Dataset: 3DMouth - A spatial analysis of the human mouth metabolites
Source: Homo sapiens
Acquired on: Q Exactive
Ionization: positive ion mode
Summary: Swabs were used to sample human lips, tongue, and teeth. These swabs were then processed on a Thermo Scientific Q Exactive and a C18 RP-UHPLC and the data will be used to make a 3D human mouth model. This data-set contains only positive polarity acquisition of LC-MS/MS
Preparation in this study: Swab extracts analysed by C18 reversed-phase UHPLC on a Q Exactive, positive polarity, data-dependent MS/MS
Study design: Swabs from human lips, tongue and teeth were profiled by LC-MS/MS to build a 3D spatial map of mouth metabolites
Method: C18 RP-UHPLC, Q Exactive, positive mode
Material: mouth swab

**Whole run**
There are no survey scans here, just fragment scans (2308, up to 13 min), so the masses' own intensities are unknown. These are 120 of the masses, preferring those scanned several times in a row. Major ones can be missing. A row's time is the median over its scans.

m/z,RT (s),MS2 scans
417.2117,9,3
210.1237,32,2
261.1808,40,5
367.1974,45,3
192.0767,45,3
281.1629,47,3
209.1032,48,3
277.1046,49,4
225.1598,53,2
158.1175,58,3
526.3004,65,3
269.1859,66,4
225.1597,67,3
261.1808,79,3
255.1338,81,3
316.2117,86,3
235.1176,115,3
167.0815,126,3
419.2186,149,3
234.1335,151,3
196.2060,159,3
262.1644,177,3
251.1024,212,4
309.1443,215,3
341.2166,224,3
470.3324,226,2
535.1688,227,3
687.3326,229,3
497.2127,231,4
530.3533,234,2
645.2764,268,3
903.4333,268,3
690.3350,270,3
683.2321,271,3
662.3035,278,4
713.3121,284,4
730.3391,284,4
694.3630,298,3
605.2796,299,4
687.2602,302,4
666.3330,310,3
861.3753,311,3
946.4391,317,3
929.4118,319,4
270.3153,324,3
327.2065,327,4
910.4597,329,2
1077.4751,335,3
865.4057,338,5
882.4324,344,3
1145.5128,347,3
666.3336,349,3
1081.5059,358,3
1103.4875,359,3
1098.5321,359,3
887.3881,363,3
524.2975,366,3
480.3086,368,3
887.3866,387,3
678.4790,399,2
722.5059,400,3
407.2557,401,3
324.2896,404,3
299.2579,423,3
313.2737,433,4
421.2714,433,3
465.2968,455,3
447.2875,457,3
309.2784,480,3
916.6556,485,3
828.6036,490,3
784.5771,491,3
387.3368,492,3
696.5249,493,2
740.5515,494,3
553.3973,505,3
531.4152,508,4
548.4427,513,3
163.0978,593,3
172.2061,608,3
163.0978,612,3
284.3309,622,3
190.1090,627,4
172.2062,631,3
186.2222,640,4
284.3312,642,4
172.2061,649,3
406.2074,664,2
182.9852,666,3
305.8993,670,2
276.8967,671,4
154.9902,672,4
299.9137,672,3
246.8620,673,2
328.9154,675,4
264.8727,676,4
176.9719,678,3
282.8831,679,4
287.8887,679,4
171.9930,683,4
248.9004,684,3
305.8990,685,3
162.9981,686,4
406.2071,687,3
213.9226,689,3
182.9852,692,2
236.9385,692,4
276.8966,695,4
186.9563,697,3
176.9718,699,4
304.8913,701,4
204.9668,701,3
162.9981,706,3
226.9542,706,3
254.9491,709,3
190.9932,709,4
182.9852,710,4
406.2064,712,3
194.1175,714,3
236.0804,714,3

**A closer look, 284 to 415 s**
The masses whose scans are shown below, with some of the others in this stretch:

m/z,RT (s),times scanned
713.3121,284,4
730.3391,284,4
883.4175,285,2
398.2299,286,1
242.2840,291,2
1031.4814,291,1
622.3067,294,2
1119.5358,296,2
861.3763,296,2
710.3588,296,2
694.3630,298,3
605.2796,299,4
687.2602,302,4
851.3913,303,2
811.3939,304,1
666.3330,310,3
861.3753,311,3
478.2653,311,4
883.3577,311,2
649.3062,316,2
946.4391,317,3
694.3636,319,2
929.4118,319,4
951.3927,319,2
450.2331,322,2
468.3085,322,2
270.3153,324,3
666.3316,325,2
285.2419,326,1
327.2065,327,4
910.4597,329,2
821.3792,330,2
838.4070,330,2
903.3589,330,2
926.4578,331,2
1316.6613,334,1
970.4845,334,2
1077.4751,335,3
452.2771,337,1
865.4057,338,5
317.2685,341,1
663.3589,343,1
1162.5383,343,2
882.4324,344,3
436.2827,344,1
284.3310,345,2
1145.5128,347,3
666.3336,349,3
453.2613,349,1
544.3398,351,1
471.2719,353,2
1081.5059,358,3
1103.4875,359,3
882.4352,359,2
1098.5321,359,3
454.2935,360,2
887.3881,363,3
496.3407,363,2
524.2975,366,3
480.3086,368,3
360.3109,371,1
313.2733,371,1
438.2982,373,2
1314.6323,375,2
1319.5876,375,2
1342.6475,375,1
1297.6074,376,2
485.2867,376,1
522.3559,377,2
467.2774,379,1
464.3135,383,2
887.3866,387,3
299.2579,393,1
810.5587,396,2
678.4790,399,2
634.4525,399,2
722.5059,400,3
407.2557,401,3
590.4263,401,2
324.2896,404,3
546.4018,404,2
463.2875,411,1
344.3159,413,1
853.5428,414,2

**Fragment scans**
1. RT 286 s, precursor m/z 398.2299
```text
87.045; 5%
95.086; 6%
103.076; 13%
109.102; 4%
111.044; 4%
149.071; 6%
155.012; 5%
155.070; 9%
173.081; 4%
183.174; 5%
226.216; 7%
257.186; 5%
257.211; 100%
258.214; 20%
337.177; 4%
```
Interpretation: Level 3: LPE 12:0 | C17H36NO7P | [M+H]+.
Peak formulas, by exact mass: 337.177 = C15H30O6P+ (loss of C2H7NO); 257.211 = C15H29O3+ (loss of C2H8NO4P); 226.216 = C14H28NO+ (loss of C3H9O6P); 183.174 = C12H23O+; 173.081 = C8H13O4+; 111.044 = C6H7O2+; 109.102 = C8H13+; 103.076 = C5H11O2+; 95.086 = C7H11+; 87.045 = C4H7O2+

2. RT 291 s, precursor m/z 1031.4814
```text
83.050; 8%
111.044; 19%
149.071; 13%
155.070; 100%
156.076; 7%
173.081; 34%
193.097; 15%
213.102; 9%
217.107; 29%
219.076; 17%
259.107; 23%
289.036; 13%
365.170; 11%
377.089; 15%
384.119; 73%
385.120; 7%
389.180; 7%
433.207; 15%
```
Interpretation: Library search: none. Formula: undetermined. Fragments with one fitting formula: 111.044 C6H7O2+, 83.050 C5H7O+.

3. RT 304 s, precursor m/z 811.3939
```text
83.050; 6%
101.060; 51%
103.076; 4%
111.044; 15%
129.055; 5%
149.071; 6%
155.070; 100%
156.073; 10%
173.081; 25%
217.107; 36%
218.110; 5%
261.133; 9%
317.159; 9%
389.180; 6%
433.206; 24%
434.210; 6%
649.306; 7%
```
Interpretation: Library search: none. Formula: undetermined. Fragments with one fitting formula: 111.044 C6H7O2+, 101.060 C5H9O2+, 83.050 C5H7O+.

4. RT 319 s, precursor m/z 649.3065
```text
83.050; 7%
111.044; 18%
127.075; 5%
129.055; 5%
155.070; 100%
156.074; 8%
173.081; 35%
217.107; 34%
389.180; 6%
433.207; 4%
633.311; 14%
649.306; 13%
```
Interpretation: Tentative composition C30H49O15+.
Peak formulas, by exact mass: 649.306 = precursor; 433.207 = C20H33O10+; 389.180 = C18H29O9+; 217.107 = C10H17O5+; 173.081 = C8H13O4+; 129.055 = C6H9O3+; 127.075 = C7H11O2+; 111.044 = C6H7O2+; 83.050 = C5H7O+
Structure candidates for C30H48O15 [M+H]+, most likely first: O=C1CCCCC(=O)OCCOCCOC(=O)CCCCC(=O)OCCOCCOC(=O)CCCCC(=O)OCCOCCO1 (in silico), p=22%; other, p=78%

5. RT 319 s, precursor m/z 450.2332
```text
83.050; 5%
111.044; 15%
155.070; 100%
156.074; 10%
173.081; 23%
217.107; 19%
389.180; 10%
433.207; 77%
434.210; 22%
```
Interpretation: [M+NH4]+ of C20H32O10, probably 1,4,7,14,17,20-hexaoxacyclohexacosane-8,13,21,26-tetrone, O=C1CCCCC(=O)OCCOCCOC(=O)CCCCC(=O)OCCOCCO1. Class: Carboxylic acids and derivatives.
Peak formulas, by exact mass: 433.207 = C20H33O10+ (loss of NH3); 389.180 = C18H29O9+ (loss of C2H7NO); 217.107 = C10H17O5+; 173.081 = C8H13O4+; 111.044 = C6H7O2+; 83.050 = C5H7O+
Structure candidates for C20H32O10 [M+NH4]+, most likely first: 1,4,7,14,17,20-hexaoxacyclohexacosane-8,13,21,26-tetrone, O=C1CCCCC(=O)OCCOCCOC(=O)CCCCC(=O)OCCOCCO1, p=74%; other, p=26%

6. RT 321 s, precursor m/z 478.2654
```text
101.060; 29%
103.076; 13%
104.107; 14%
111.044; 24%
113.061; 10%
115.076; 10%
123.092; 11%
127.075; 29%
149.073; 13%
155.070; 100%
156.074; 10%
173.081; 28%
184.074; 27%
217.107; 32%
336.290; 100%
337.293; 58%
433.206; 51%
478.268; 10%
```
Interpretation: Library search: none. Formula: undetermined. Fragments with one fitting formula: 123.092 C7H11N2+, 115.076 C6H11O2+, 111.044 C6H7O2+, 104.107 C5H14NO+, 103.076 C5H11O2+, 101.060 C5H9O2+.

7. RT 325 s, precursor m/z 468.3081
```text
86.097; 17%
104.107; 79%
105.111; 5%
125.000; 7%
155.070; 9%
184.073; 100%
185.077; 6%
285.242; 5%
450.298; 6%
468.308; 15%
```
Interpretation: Level 3: LPC 14:0 | C22H46NO7P | [M+H]+.
Peak formulas, by exact mass: 468.308 = precursor; 450.298 = C22H45NO6P+ (loss of H2O); 285.242 = C17H33O3+ (loss of C5H14NO4P); 184.073 = C5H15NO4P+; 125.000 = C2H6O4P+; 104.107 = C5H14NO+; 86.097 = C5H12N+

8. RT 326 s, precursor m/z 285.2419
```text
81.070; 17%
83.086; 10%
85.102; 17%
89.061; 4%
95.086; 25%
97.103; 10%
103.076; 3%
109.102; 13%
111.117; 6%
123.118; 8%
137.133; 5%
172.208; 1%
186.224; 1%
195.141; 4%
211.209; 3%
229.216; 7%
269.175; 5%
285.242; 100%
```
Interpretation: A weak lead: MG 14:0, C17H34O4, [M+H-H2O]+.
Peak formulas, by exact mass: 285.242 = precursor; 229.216 = C14H29O2+ (loss of C3H4O); 137.133 = C10H17+ (loss of C7H16O3); 111.117 = C8H15+ (loss of C9H18O3); 109.102 = C8H13+ (loss of C9H20O3); 103.076 = C5H11O2+ (loss of C12H22O); 95.086 = C7H11+ (loss of C10H22O3); 85.102 = C6H13+; 83.086 = C6H11+; 81.070 = C6H9+

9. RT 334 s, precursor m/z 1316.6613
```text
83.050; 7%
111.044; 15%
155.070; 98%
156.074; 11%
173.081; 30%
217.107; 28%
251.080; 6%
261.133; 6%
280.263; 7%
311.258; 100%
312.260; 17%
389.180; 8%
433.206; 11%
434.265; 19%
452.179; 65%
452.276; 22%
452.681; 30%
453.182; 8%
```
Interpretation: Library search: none. Formula: undetermined. Fragments with one fitting formula: 111.044 C6H7O2+, 83.050 C5H7O+.

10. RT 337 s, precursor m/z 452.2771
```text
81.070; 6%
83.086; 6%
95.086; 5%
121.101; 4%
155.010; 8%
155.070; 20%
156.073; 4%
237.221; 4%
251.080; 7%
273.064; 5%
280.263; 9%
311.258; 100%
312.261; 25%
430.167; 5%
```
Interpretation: LPE 16:1, C21H42NO7P, [M+H]+; lysophosphatidylethanolamine by its class-specific fragments.
Peak formulas, by exact mass: 311.258 = C19H35O3+ (loss of C2H8NO4P); 280.263 = C18H34NO+ (loss of C3H9O6P); 237.221 = C16H29O+; 155.010 = C3H8O5P+; 121.101 = C9H13+; 95.086 = C7H11+; 83.086 = C6H11+; 81.070 = C6H9+

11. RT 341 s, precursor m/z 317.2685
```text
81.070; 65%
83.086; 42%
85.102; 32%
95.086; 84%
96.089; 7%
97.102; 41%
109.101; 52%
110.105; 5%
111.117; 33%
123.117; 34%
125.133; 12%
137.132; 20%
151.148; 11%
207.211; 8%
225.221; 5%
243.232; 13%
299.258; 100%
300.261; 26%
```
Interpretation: [M+H]+ of MG 15:0, C18H36O4.
Peak formulas, by exact mass: 299.258 = C18H35O3+ (loss of H2O); 243.232 = C15H31O2+ (loss of C3H6O2); 225.221 = C15H29O+ (loss of C3H8O3); 207.211 = C15H27+; 151.148 = C11H19+; 137.132 = C10H17+; 125.133 = C9H17+ (loss of C9H20O4); 123.117 = C9H15+; 111.117 = C8H15+; 109.101 = C8H13+; 97.102 = C7H13+; 95.086 = C7H11+; 85.102 = C6H13+; 83.086 = C6H11+; 81.070 = C6H9+

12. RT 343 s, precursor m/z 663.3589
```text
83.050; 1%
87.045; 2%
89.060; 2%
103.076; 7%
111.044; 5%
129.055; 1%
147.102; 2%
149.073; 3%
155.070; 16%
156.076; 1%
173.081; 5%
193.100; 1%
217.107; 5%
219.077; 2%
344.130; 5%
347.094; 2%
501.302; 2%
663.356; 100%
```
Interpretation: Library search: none. Formula: undetermined. Fragments with one fitting formula: 111.044 C6H7O2+, 103.076 C5H11O2+, 89.060 C4H9O2+, 83.050 C5H7O+.

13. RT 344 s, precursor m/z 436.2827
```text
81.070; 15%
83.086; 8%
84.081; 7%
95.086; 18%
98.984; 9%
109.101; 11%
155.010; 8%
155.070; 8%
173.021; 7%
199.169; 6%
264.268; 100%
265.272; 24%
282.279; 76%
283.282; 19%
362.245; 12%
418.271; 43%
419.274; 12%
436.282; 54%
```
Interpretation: A weak lead: LPE O-16:2, C21H42NO6P, [M+H]+.
Peak formulas, by exact mass: 436.282 = precursor; 418.271 = C21H41NO5P+ (loss of H2O); 362.245 = C18H37NO4P+ (loss of C3H6O2); 282.279 = C18H36NO+ (loss of C3H7O5P); 264.268 = C18H34N+ (loss of C3H9O6P); 199.169 = C12H23O2+; 173.021 = C3H10O6P+; 155.010 = C3H8O5P+; 109.101 = C8H13+; 98.984 = H4O4P+; 95.086 = C7H11+; 84.081 = C5H10N+; 83.086 = C6H11+; 81.070 = C6H9+

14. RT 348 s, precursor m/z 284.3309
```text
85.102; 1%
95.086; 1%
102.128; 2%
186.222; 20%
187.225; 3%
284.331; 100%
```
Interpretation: Tentative composition C19H42N+.
Peak formulas, by exact mass: 284.331 = precursor; 186.222 = C12H28N+ (loss of C7H14); 102.128 = C6H16N+ (loss of C13H26); 85.102 = C6H13+ (loss of C13H29N)

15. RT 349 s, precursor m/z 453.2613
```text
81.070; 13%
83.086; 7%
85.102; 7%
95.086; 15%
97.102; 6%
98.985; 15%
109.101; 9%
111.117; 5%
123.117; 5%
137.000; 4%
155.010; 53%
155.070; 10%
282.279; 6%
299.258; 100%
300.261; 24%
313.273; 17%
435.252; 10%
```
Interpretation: A weak lead: LPG 15:0, C21H43O9P, [M+H-H2O]+.
Peak formulas, by exact mass: 435.252 = C21H40O7P+ (loss of H2O); 313.273 = C19H37O3+ (loss of C2H5O5P); 299.258 = C18H35O3+ (loss of C3H7O5P); 155.010 = C3H8O5P+; 137.000 = C3H6O4P+; 123.117 = C9H15+; 111.117 = C8H15+; 109.101 = C8H13+; 98.985 = H4O4P+; 97.102 = C7H13+; 95.086 = C7H11+; 85.102 = C6H13+; 83.086 = C6H11+; 81.070 = C6H9+

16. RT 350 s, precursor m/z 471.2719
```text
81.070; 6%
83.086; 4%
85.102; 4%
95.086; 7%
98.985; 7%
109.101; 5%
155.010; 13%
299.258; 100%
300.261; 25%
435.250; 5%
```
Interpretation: [M+H]+ of LPG 15:0, C21H43O9P.
Peak formulas, by exact mass: 435.250 = C21H40O7P+ (loss of 2 H2O); 299.258 = C18H35O3+ (loss of C3H9O6P); 155.010 = C3H8O5P+; 109.101 = C8H13+; 98.985 = H4O4P+; 95.086 = C7H11+; 85.102 = C6H13+; 83.086 = C6H11+; 81.070 = C6H9+

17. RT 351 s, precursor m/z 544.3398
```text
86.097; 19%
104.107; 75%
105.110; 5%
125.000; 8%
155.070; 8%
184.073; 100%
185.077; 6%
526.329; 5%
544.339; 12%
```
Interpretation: lysophosphatidylcholine; LPC 20:4; C28H50NO7P; [M+H]+. Double-bond position and branching are not determined.
Peak formulas, by exact mass: 544.339 = precursor; 526.329 = C28H49NO6P+ (loss of H2O); 184.073 = C5H15NO4P+; 125.000 = C2H6O4P+; 104.107 = C5H14NO+; 86.097 = C5H12N+

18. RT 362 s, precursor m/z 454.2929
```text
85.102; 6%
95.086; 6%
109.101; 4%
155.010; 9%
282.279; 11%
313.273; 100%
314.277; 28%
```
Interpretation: lysophosphatidylethanolamine; LPE 16:0; C21H44NO7P; [M+H]+.
Peak formulas, by exact mass: 313.273 = C19H37O3+ (loss of C2H8NO4P); 282.279 = C18H36NO+ (loss of C3H9O6P); 155.010 = C3H8O5P+; 109.101 = C8H13+; 95.086 = C7H11+; 85.102 = C6H13+

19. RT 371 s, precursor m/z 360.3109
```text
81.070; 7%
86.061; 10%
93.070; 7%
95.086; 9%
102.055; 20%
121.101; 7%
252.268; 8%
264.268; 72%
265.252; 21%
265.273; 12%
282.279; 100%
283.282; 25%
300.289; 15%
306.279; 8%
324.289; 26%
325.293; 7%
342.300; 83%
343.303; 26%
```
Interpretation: Level 3: C20H41NO4 | [M+H]+ | Cer 20:0;O3 or isomer. Sum composition; the individual chains are not resolved. Class: ceramide.
Peak formulas, by exact mass: 342.300 = C20H40NO3+ (loss of H2O); 324.289 = C20H38NO2+ (loss of 2 H2O); 306.279 = C20H36NO+ (loss of 3 H2O); 300.289 = C18H38NO2+ (loss of C2H4O2); 282.279 = C18H36NO+ (loss of C2H6O3); 264.268 = C18H34N+; 252.268 = C17H34N+ (loss of C3H8O4); 121.101 = C9H13+; 102.055 = C4H8NO2+; 95.086 = C7H11+; 93.070 = C7H9+; 86.061 = C4H8NO+; 81.070 = C6H9+

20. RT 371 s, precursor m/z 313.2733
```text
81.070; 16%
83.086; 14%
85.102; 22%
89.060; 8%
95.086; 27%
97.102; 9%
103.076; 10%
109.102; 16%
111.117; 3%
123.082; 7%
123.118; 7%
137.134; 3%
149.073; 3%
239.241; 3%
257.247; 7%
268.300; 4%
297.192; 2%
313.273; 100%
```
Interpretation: Probably MG 16:0, C19H38O4, as [M+H-H2O]+.
Peak formulas, by exact mass: 313.273 = precursor; 257.247 = C16H33O2+ (loss of C3H4O); 111.117 = C8H15+; 109.102 = C8H13+; 103.076 = C5H11O2+; 97.102 = C7H13+; 95.086 = C7H11+; 85.102 = C6H13+; 83.086 = C6H11+; 81.070 = C6H9+

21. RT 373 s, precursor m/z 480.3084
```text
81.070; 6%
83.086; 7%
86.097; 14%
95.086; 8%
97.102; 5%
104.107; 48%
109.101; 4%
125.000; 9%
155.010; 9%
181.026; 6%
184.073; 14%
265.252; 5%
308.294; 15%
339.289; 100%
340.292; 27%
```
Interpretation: The ion is C23H47NO7P+. Class: Glycerophospholipids.
Peak formulas, by exact mass: 339.289 = C21H39O3+ (loss of C2H8NO4P); 308.294 = C20H38NO+ (loss of C3H9O6P); 265.252 = C18H33O+; 184.073 = C5H15NO4P+; 181.026 = C5H10O5P+; 155.010 = C3H8O5P+; 125.000 = C2H6O4P+; 109.101 = C8H13+; 104.107 = C5H14NO+; 97.102 = C7H13+; 95.086 = C7H11+; 86.097 = C5H12N+; 83.086 = C6H11+; 81.070 = C6H9+

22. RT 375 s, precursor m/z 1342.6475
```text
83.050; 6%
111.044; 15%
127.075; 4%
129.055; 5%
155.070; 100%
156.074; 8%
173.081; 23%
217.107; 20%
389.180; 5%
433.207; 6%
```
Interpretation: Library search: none. Formula: undetermined. Fragments with one fitting formula: 111.044 C6H7O2+, 83.050 C5H7O+.

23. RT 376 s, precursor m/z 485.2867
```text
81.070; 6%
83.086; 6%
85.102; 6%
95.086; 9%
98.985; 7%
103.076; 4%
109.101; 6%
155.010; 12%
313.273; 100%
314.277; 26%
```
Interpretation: [M+H]+ of C22H45O9P. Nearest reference: LPG 16:0; the fit is partial. Branching and the place of the chain on the backbone are not determined. Belongs to lysophosphatidylglycerol.
Peak formulas, by exact mass: 313.273 = C19H37O3+ (loss of C3H9O6P); 155.010 = C3H8O5P+; 109.101 = C8H13+

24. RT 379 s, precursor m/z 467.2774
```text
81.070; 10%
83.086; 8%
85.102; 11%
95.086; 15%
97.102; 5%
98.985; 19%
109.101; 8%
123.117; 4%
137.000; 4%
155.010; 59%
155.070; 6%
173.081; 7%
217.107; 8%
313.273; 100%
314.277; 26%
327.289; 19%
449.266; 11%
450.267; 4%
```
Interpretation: Elutes with scan 23, and together they fit one molecule, C22H45O9P, as [M+H]+ there and [M+H-H2O]+ here. The ion is then C22H44O8P+.
Peak formulas, by exact mass: 449.266 = C22H42O7P+ (loss of H2O); 327.289 = C20H39O3+ (loss of C2H5O5P); 313.273 = C19H37O3+ (loss of C3H7O5P); 217.107 = C10H17O5+; 173.081 = C8H13O4+; 155.010 = C3H8O5P+; 137.000 = C3H6O4P+; 123.117 = C9H15+; 109.101 = C8H13+; 98.985 = H4O4P+; 97.102 = C7H13+; 95.086 = C7H11+; 85.102 = C6H13+; 83.086 = C6H11+; 81.070 = C6H9+

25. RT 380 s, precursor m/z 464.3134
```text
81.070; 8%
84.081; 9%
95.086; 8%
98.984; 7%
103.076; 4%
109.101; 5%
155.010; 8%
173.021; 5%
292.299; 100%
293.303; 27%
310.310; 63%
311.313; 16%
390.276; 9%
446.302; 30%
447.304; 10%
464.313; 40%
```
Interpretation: C23H47NO6P+; most likely C23H46NO6P as [M+H]+. No structure assigned. Class: Glycerophospholipids.
Peak formulas, by exact mass: 464.313 = precursor; 446.302 = C23H45NO5P+ (loss of H2O); 390.276 = C20H41NO4P+ (loss of C3H6O2); 310.310 = C20H40NO+ (loss of C3H7O5P); 292.299 = C20H38N+ (loss of C3H9O6P); 173.021 = C3H10O6P+; 155.010 = C3H8O5P+; 109.101 = C8H13+; 103.076 = C5H11O2+; 98.984 = H4O4P+; 95.086 = C7H11+; 84.081 = C5H10N+; 81.070 = C6H9+
Structure candidates for C23H46NO6P [M+H]+, most likely first: CCCCCC=CCC=CCCCCCCCCNCCOP(=O)(O)OCC(O)CO (in silico), p=13%; other, p=87%

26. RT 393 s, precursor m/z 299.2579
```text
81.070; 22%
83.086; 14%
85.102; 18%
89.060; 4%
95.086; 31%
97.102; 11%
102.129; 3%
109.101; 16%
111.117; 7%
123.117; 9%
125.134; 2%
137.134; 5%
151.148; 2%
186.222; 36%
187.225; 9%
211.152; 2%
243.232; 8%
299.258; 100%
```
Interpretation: The ion is C18H35O3+.
Peak formulas, by exact mass: 299.258 = precursor; 243.232 = C15H31O2+ (loss of C3H4O); 151.148 = C11H19+ (loss of C7H16O3); 123.117 = C9H15+ (loss of C9H20O3); 111.117 = C8H15+ (loss of C10H20O3); 109.101 = C8H13+ (loss of C10H22O3); 97.102 = C7H13+; 95.086 = C7H11+; 85.102 = C6H13+; 83.086 = C6H11+; 81.070 = C6H9+

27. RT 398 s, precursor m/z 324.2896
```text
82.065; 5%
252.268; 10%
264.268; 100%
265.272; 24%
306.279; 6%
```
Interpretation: The ion is C20H38NO2+. Class: Sphingolipids.
Peak formulas, by exact mass: 306.279 = C20H36NO+ (loss of H2O); 264.268 = C18H34N+ (loss of C2H4O2); 252.268 = C17H34N+ (loss of C3H4O2); 82.065 = C5H8N+

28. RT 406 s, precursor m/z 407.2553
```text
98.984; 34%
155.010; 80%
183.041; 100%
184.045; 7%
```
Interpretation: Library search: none. Ranked ion formulas (unconfirmed): C20H40O6P+, score 0.74; C25H36NaO3+, score 0.10. The first would be C20H39O6P as [M+H]+. If C20H40O6P+: assigned ions: 183.041 C5H12O5P+, 155.010 C3H8O5P+, 98.984 H4O4P+.

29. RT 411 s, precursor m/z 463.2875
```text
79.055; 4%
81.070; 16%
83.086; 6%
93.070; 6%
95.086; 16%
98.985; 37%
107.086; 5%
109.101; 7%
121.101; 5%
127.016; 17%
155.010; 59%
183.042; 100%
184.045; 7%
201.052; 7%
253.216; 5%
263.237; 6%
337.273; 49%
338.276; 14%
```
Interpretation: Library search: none. Ranked ion formulas (unconfirmed): C21H44NaO9+, score 0.12. Fragments with one fitting formula: 109.101 C8H13+, 95.086 C7H11+, 93.070 C7H9+, 83.086 C6H11+, 81.070 C6H9+.

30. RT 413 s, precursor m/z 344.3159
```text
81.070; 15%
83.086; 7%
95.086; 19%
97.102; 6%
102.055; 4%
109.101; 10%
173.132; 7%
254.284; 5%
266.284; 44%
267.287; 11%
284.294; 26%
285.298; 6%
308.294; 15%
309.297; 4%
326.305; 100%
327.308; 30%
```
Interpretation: Probably Cer 20:0;O2, C20H41NO3, as [M+H]+.
Peak formulas, by exact mass: 326.305 = C20H40NO2+ (loss of H2O); 308.294 = C20H38NO+ (loss of 2 H2O); 284.294 = C18H38NO+ (loss of C2H4O2); 266.284 = C18H36N+ (loss of C2H6O3); 254.284 = C17H36N+ (loss of C3H6O3); 173.132 = C13H17+; 109.101 = C8H13+; 102.055 = C4H8NO2+; 97.102 = C7H13+; 95.086 = C7H11+; 83.086 = C6H11+; 81.070 = C6H9+

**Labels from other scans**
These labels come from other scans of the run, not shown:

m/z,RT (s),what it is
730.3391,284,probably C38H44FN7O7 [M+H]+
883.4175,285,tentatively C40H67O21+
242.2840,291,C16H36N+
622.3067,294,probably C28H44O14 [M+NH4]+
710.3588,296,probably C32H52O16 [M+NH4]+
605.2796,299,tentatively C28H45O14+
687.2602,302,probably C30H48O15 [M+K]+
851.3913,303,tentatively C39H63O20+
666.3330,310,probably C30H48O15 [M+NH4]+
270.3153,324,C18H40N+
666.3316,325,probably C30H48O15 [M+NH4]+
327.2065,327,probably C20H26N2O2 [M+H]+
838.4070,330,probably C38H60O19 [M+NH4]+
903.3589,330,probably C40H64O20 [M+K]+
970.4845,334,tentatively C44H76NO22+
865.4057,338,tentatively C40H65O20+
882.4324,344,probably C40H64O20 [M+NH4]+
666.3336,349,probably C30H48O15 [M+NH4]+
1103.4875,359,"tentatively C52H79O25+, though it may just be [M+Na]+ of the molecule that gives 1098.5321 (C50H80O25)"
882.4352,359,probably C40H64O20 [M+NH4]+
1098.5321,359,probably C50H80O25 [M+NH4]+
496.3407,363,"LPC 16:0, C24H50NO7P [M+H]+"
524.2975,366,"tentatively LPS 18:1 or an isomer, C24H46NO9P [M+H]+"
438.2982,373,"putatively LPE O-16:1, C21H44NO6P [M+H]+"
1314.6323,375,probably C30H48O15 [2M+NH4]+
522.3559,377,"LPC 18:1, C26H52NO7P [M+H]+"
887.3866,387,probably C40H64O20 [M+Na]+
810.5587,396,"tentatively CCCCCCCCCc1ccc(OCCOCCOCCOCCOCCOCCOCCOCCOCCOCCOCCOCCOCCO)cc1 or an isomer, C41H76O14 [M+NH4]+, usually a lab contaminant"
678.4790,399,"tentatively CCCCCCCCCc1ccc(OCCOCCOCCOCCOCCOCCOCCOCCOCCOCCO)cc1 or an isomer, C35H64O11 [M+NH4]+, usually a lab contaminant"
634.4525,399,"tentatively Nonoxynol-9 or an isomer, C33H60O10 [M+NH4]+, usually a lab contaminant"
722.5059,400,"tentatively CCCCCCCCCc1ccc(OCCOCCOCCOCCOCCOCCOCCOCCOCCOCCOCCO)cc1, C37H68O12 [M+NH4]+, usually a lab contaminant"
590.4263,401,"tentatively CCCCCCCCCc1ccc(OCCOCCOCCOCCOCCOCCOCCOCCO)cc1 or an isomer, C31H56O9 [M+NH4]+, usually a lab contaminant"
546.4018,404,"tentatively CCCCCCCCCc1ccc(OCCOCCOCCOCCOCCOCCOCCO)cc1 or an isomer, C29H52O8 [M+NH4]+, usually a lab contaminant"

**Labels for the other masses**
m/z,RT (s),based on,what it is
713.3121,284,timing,probably [M+H-NH3]+ of the molecule that gives 730.3391 (C38H44FN7O7)
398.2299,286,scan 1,"LPE 12:0, C17H36NO7P [M+H]+"
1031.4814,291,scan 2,not assigned
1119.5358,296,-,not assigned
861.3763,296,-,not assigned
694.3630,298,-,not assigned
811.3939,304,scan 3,not assigned
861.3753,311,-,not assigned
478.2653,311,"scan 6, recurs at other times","not assigned (perhaps background, or a peak's tail)"
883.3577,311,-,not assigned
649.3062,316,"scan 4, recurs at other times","tentatively C30H49O15+ (perhaps background, or a peak's tail)"
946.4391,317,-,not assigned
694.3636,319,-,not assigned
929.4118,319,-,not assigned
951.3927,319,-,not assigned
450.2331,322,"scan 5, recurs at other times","likely 1,4,7,14,17,20-hexaoxacyclohexacosane-8,13,21,26-tetrone, C20H32O10 [M+NH4]+, usually a lab contaminant (perhaps background, or a peak's tail)"
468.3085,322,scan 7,"LPC 14:0, C22H46NO7P [M+H]+"
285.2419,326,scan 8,"tentatively MG 14:0, C17H34O4 [M+H-H2O]+"
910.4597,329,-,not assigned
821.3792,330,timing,probably [M+H]+ of the molecule that gives 838.4070 (C38H60O19)
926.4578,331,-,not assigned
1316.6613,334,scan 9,not assigned
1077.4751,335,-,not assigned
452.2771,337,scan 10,"LPE 16:1, C21H42NO7P [M+H]+"
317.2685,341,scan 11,"MG 15:0, C18H36O4 [M+H]+"
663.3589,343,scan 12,not assigned
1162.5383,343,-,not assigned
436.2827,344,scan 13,"tentatively LPE O-16:2, C21H42NO6P [M+H]+"
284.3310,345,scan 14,tentatively C19H42N+
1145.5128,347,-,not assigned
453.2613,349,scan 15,"tentatively LPG 15:0, C21H43O9P [M+H-H2O]+"
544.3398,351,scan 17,"LPC 20:4, C28H50NO7P [M+H]+"
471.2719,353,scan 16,"LPG 15:0, C21H43O9P [M+H]+"
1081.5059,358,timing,probably [M+H]+ of the molecule that gives 1098.5321 (C50H80O25)
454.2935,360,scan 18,"LPE 16:0, C21H44NO7P [M+H]+"
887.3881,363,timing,probably [M+Na]+ of the molecule that gives 882.4352 (C40H64O20)
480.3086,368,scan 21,C23H47NO7P+
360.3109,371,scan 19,"tentatively Cer 20:0;O3 or an isomer, C20H41NO4 [M+H]+"
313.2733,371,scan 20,"likely MG 16:0, C19H38O4 [M+H-H2O]+"
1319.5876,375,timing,probably [2M+Na]+ of the molecule that gives 1314.6323 (C30H48O15)
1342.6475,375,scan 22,not assigned
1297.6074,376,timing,probably [2M+H]+ of the molecule that gives 1314.6323 (C30H48O15)
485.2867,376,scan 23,"tentatively LPG 16:0 or an isomer, C22H45O9P [M+H]+"
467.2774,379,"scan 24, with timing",probably [M+H-H2O]+ of the molecule that gives 485.2867 (tentatively LPG 16:0 or an isomer)
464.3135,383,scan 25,probably C23H46NO6P [M+H]+
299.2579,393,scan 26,C18H35O3+
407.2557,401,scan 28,not assigned
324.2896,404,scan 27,C20H38NO2+
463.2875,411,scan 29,not assigned
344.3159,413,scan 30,"likely Cer 20:0;O2, C20H41NO3 [M+H]+"
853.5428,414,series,"likely an ethoxylated polymer, one of a series with steps of C2H4O"

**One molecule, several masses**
- At 284 s, 2 masses probably come from one molecule, C38H44FN7O7: 730.3391 [M+H]+ and 713.3121 [M+H-NH3]+.
- At 330 s, 2 masses probably come from one molecule, C38H60O19: 838.4070 [M+NH4]+ and 821.3792 [M+H]+.
- At 359 s, 2 masses probably come from one molecule, C40H64O20: 882.4352 [M+NH4]+ and 887.3881 [M+Na]+.
- At 359 s, 2 masses probably come from one molecule, C50H80O25: 1098.5321 [M+NH4]+ and 1081.5059 [M+H]+.
- At 375 s, 3 masses probably come from one molecule, C30H48O15: 1314.6323 [2M+NH4]+, 1297.6074 [2M+H]+ and 1319.5876 [2M+Na]+.
- At 376 s, 2 masses probably come from one molecule, tentatively LPG 16:0 or an isomer (C22H45O9P): 485.2867 [M+H]+ and 467.2774 [M+H-H2O]+.